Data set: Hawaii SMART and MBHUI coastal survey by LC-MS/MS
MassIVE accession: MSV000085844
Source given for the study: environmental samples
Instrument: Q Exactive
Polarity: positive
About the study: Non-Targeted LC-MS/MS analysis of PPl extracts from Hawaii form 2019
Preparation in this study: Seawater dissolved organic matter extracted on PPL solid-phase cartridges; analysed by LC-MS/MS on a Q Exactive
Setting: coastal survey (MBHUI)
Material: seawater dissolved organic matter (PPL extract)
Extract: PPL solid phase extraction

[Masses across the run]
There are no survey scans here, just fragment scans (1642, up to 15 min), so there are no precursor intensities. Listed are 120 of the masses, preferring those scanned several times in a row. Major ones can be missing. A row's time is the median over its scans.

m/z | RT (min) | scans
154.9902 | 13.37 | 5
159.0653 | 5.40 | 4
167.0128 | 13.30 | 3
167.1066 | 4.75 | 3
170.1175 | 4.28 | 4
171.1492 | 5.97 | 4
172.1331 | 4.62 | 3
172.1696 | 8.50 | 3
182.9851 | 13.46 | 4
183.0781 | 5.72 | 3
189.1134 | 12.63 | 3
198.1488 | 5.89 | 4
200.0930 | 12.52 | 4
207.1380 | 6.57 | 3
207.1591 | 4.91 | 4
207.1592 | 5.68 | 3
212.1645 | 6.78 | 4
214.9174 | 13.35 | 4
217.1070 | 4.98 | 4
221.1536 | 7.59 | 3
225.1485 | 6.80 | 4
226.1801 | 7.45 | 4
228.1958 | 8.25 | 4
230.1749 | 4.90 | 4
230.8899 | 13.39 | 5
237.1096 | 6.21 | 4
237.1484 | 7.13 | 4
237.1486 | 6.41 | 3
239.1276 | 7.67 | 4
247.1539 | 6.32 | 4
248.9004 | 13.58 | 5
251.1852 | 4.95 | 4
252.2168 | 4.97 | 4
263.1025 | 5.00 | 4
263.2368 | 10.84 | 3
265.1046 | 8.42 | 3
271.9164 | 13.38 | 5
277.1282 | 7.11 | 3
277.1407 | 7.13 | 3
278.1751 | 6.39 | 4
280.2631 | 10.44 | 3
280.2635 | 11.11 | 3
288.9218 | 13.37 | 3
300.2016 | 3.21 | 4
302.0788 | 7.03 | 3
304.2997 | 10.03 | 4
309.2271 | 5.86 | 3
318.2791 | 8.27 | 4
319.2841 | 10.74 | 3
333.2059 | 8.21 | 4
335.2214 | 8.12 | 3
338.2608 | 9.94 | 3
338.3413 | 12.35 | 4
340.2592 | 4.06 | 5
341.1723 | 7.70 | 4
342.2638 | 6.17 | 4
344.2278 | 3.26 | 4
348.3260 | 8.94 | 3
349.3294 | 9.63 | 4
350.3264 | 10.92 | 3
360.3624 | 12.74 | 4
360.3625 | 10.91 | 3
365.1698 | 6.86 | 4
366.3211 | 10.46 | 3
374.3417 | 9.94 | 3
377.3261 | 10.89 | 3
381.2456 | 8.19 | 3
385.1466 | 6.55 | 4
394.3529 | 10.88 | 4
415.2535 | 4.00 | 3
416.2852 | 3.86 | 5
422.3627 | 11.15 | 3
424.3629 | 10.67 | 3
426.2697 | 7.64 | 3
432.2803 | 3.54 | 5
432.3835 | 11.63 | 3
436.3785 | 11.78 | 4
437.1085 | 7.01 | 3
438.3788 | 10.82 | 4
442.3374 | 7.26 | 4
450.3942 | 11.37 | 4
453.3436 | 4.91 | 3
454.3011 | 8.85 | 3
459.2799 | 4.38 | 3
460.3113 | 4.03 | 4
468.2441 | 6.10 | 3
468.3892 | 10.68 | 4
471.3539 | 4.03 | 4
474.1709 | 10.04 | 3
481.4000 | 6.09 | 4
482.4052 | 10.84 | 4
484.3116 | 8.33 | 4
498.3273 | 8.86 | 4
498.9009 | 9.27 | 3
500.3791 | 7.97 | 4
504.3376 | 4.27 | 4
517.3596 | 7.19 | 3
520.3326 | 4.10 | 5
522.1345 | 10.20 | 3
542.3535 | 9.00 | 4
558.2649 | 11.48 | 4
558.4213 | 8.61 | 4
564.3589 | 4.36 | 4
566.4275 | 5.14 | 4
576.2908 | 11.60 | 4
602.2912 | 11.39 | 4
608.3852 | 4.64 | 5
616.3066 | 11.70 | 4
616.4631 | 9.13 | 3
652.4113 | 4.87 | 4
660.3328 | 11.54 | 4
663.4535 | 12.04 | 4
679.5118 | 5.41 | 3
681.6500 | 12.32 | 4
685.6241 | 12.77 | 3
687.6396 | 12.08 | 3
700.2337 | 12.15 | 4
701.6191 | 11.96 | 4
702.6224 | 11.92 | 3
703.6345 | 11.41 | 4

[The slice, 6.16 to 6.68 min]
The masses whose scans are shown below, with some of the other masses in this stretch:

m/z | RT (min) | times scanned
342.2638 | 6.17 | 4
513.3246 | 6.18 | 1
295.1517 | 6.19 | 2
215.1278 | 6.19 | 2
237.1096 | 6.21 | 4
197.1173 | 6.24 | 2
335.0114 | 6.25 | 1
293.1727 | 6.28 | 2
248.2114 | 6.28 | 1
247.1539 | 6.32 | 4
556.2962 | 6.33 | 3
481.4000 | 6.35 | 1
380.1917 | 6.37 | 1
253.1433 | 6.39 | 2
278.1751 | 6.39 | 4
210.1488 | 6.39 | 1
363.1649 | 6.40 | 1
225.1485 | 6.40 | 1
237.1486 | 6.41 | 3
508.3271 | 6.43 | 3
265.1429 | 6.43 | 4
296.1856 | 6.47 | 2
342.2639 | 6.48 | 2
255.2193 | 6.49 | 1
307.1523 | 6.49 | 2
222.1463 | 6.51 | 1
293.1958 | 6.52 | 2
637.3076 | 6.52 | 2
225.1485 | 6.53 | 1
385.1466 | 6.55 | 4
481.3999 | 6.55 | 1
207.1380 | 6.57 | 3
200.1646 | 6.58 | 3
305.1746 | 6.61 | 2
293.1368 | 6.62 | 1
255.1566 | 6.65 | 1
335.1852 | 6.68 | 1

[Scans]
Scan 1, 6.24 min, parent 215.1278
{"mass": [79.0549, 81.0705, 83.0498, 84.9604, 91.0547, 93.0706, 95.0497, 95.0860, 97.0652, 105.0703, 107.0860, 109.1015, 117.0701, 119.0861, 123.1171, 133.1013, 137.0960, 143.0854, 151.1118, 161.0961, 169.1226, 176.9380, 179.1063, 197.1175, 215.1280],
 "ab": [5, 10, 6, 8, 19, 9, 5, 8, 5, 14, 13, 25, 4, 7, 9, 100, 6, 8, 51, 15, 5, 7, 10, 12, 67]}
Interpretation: Fragments: 161.0961 C11H13O+, 151.1118 C10H15O+, 133.1013 C10H13+, 109.1015 C8H13+, 105.0703 C8H9+, 91.0547 C7H7+. Tentatively the lipid FA 11:2;O2 (C11H18O4, [M+H]+).

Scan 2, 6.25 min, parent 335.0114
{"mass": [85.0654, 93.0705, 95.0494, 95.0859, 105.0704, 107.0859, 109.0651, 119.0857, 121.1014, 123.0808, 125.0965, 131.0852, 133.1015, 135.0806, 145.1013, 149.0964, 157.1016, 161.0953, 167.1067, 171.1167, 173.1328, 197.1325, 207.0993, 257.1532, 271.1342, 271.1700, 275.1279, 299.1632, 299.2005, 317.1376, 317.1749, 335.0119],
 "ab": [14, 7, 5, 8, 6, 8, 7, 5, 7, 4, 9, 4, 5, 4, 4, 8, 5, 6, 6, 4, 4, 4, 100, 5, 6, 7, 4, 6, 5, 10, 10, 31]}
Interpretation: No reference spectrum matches. Formula: undetermined. Small ions: 125.0965 C8H13O+, 109.0651 C7H9O+, 107.0859 C8H11+, 95.0859 C7H11+, 85.0654 C5H9O+.

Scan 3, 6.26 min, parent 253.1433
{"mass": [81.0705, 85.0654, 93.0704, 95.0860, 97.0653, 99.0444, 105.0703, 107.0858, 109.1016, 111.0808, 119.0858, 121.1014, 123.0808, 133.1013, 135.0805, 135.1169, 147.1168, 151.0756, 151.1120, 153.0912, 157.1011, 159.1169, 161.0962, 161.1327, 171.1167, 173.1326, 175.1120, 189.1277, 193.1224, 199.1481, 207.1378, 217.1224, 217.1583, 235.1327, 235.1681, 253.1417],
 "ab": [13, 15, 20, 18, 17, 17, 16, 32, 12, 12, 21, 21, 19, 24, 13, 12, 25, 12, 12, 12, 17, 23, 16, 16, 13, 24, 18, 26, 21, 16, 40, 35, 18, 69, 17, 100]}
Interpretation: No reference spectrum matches. Formula: undetermined. Losses from the precursor: H2O to 235.1327, 2 H2O to 217.1224, CH2O2 to 207.1378, C6H10O4 to 107.0858. Small ions: 173.1326 C13H17+, 159.1169 C12H15+, 147.1168 C11H15+, 133.1013 C10H13+, 107.0858 C8H11+.

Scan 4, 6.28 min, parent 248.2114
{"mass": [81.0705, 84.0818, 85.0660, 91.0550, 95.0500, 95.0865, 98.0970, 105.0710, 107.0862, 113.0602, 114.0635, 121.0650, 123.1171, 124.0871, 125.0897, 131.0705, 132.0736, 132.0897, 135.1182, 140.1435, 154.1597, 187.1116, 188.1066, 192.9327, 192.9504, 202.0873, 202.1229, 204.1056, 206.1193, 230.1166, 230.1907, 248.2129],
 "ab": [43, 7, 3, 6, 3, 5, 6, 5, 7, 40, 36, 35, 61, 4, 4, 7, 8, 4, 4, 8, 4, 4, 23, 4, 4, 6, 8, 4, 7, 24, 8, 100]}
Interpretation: Peaks explained: 140.1435 C9H18N+, 123.1171 C9H15+, 107.0862 C8H11+, 98.0970 C6H12N+, 84.0818 C5H10N+, 81.0705 C6H9+. Ion formula probably C15H26N3+.

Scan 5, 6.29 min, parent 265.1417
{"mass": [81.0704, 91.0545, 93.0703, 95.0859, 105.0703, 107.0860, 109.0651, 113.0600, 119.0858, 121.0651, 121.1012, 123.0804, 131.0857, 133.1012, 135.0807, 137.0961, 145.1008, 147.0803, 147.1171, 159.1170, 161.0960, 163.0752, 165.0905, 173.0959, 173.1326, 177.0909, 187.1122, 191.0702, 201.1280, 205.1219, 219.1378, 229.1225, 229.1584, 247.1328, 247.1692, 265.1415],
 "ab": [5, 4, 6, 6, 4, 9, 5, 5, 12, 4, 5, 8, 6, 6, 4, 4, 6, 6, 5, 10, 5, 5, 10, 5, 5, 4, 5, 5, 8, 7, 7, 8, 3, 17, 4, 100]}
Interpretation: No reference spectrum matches. Formula: undetermined. Losses from the precursor: H2O to 247.1328, 2 H2O to 229.1225, CH2O2 to 219.1378, C2H4O2 to 205.1219. Small ions: 159.1170 C12H15+, 123.0804 C8H11O+, 119.0858 C9H11+, 107.0860 C8H11+, 93.0703 C7H9+.

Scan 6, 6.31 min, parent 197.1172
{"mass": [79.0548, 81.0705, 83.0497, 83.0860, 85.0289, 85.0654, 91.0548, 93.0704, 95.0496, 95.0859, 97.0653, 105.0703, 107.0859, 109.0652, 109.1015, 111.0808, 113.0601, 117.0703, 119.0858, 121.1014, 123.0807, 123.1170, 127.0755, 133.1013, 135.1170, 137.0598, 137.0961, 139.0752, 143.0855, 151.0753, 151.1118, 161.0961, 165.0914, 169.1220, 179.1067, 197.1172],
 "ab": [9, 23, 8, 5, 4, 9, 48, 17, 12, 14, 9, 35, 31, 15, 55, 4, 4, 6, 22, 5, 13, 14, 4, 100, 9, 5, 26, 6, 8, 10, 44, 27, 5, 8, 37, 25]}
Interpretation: Elutes with scan 1, and together they fit one molecule, C11H18O4, as [M+H]+ there and [M+H-H2O]+ here. The ion is then C11H17O3+.
Ranked candidates for C11H16O3 [M+H]+:
- Loliolide, CC1(C)CC(O)CC2(C)OC(=O)C=C12 (0.27)
- 1-oxacyclododec-9-ene-2,12-dione, O=C1CC=CCCCCCCC(=O)O1 (0.04)
- not listed (0.69)

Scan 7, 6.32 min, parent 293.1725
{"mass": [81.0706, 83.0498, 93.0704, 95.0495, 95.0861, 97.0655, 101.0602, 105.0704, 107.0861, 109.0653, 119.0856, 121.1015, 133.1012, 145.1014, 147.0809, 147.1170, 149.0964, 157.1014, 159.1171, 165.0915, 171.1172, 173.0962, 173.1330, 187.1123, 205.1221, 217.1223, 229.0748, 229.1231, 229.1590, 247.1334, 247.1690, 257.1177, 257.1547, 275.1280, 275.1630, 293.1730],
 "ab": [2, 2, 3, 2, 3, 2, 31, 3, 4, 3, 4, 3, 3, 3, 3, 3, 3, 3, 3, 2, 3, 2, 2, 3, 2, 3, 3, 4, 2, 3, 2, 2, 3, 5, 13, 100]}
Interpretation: Likely formula C15H26O4 ([M+Na]+, ion C15H26NaO4+).

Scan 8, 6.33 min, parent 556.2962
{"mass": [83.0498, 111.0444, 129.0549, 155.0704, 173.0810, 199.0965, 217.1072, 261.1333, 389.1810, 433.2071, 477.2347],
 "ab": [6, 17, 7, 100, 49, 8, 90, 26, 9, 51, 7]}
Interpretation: Likely formula C24H42O13 ([M+NH4]+, ion C24H46NO13+). Likely class: Carboxylic acids and derivatives.
Ranked candidates for C24H42O13 [M+NH4]+:
- O=C(CCCCC(=O)OCCOCCOC(=O)CCCCC(=O)OCCOCCO)OCCOCCO (in silico) (0.18)
- not listed (0.82)

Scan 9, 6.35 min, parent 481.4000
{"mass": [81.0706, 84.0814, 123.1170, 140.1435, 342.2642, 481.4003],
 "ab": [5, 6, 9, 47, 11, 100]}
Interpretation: Assigned ions: 342.2642 C19H36NO4+, 140.1435 C9H18N+, 123.1170 C9H15+, 84.0814 C5H10N+, 81.0706 C6H9+. Bis(2,2,6,6-tetramethyl-4-piperidyl)sebacate, C28H52N2O4, [M+H]+, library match (level 2). SMILES CC1(C)CC(OC(=O)CCCCCCCCC(=O)OC2CC(C)(C)NC(C)(C)C2)CC(C)(C)N1 Isomers are not excluded.

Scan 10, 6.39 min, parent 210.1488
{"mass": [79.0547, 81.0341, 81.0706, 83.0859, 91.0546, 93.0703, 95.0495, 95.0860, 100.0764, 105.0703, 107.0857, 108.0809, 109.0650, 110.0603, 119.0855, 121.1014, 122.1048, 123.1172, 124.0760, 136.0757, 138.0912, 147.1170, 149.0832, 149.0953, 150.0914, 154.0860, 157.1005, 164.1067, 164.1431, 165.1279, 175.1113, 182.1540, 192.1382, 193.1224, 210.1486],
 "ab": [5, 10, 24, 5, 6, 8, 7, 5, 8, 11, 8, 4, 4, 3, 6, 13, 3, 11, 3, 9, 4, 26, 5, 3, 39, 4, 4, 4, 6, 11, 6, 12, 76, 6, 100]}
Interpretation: Likely formula C12H19NO2 ([M+H]+, ion C12H20NO2+).

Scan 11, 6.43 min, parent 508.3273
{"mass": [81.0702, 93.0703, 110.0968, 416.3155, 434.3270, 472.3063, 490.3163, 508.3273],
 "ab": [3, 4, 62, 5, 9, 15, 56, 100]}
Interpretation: Peaks explained: 490.3163 C28H44NO6+, 472.3063 C28H42NO5+, 434.3270 C26H44NO4+, 110.0968 C7H12N+. The ion is C28H46NO7+.

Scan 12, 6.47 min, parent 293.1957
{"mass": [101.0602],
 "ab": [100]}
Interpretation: Likely formula C14H28O6 ([M+H]+, ion C14H29O6+).
Ranked candidates for C14H28O6 [M+H]+:
- CCC(=O)OCCOCCOCCOCCOC(C)C (in silico) (0.05)
- CC(=O)OCC(C)OCC(C)OCC(C)OCC(C)O (in silico) (0.04)
- CC(=O)OC(C)COC(C)COC(C)COC(C)CO (in silico) (0.03)
- not listed (0.88)

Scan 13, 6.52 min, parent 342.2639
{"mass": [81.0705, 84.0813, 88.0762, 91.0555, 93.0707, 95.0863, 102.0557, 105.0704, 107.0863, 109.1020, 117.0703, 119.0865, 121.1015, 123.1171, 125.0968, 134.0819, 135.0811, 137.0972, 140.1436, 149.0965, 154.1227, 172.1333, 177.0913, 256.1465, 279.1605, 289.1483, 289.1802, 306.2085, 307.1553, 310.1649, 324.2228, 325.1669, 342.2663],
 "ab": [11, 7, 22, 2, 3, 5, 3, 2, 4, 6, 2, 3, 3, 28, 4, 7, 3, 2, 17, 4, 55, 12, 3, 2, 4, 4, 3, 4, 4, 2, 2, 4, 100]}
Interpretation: The ion is C19H36NO4+.

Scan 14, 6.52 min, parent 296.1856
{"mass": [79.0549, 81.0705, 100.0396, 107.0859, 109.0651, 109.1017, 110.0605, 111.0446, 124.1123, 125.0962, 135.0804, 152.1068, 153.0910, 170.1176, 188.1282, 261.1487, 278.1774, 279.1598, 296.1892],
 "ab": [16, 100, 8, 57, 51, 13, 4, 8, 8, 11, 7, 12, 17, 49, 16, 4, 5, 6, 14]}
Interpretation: Fragment formulas: 170.1176 C9H16NO2+, 109.0651 C7H9O+, 107.0859 C8H11+, 81.0705 C6H9+. The ion is C16H26NO4+.

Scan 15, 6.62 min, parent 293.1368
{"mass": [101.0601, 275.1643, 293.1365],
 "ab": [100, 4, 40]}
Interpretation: The ion is C16H21O5+.

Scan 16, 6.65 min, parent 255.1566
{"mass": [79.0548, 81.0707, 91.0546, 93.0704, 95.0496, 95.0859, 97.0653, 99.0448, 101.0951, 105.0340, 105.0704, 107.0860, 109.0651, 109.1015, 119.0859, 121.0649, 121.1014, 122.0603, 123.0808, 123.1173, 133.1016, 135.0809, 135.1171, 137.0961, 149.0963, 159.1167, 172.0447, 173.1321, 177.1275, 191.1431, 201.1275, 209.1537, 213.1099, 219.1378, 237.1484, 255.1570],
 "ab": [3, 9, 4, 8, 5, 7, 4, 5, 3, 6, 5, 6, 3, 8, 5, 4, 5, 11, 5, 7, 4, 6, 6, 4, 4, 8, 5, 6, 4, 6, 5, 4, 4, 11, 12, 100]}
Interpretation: Ion formula probably C12H24NaO4+. This ion alone may not settle the call.

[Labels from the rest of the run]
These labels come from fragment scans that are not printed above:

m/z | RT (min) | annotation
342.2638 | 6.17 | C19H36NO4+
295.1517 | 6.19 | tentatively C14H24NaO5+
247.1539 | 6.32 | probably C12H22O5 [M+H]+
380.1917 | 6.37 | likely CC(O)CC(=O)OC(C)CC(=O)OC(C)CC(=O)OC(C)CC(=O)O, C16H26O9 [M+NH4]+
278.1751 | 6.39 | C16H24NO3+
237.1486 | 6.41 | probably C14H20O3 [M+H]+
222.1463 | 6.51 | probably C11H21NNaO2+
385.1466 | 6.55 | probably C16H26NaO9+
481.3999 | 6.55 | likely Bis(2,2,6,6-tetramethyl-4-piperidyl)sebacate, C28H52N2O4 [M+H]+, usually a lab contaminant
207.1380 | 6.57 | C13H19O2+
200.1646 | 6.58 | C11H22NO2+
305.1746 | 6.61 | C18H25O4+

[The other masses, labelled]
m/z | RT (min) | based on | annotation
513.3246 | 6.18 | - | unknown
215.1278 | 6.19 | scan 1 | tentatively FA 11:2;O2, C11H18O4 [M+H]+
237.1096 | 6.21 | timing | probably [M+Na]+ of the molecule that gives 215.1278 (tentatively FA 11:2;O2)
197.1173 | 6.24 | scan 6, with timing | probably [M+H-H2O]+ of the molecule that gives 215.1278 (tentatively FA 11:2;O2)
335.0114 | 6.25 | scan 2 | unknown
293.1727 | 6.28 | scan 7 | probably C15H26O4 [M+Na]+
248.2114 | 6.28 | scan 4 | tentatively C15H26N3+
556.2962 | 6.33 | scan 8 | probably C24H42O13 [M+NH4]+
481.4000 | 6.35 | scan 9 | putatively Bis(2,2,6,6-tetramethyl-4-piperidyl)sebacate, C28H52N2O4 [M+H]+, usually a lab contaminant
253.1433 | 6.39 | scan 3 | unknown
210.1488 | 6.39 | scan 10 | probably C12H19NO2 [M+H]+
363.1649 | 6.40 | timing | probably [M+H]+ of the molecule that gives 380.1917 (C16H26O9)
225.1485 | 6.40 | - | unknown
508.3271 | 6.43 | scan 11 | C28H46NO7+
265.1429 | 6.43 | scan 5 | unknown
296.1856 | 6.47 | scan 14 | C16H26NO4+
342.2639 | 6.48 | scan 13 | C19H36NO4+
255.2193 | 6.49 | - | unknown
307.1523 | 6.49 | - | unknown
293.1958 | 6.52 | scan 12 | probably C14H28O6 [M+H]+
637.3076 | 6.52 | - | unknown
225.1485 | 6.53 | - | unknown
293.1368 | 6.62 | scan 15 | C16H21O5+
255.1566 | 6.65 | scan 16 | tentatively C12H24NaO4+
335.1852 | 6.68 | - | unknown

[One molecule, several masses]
- At 6.19 min, 3 masses probably come from one molecule, tentatively FA 11:2;O2 (C11H18O4): 215.1278 [M+H]+, 237.1096 [M+Na]+ and 197.1173 [M+H-H2O]+.
- At 6.37 min, 2 masses probably come from one molecule, likely CC(O)CC(=O)OC(C)CC(=O)OC(C)CC(=O)OC(C)CC(=O)O (C16H26O9): 380.1917 [M+NH4]+ and 363.1649 [M+H]+.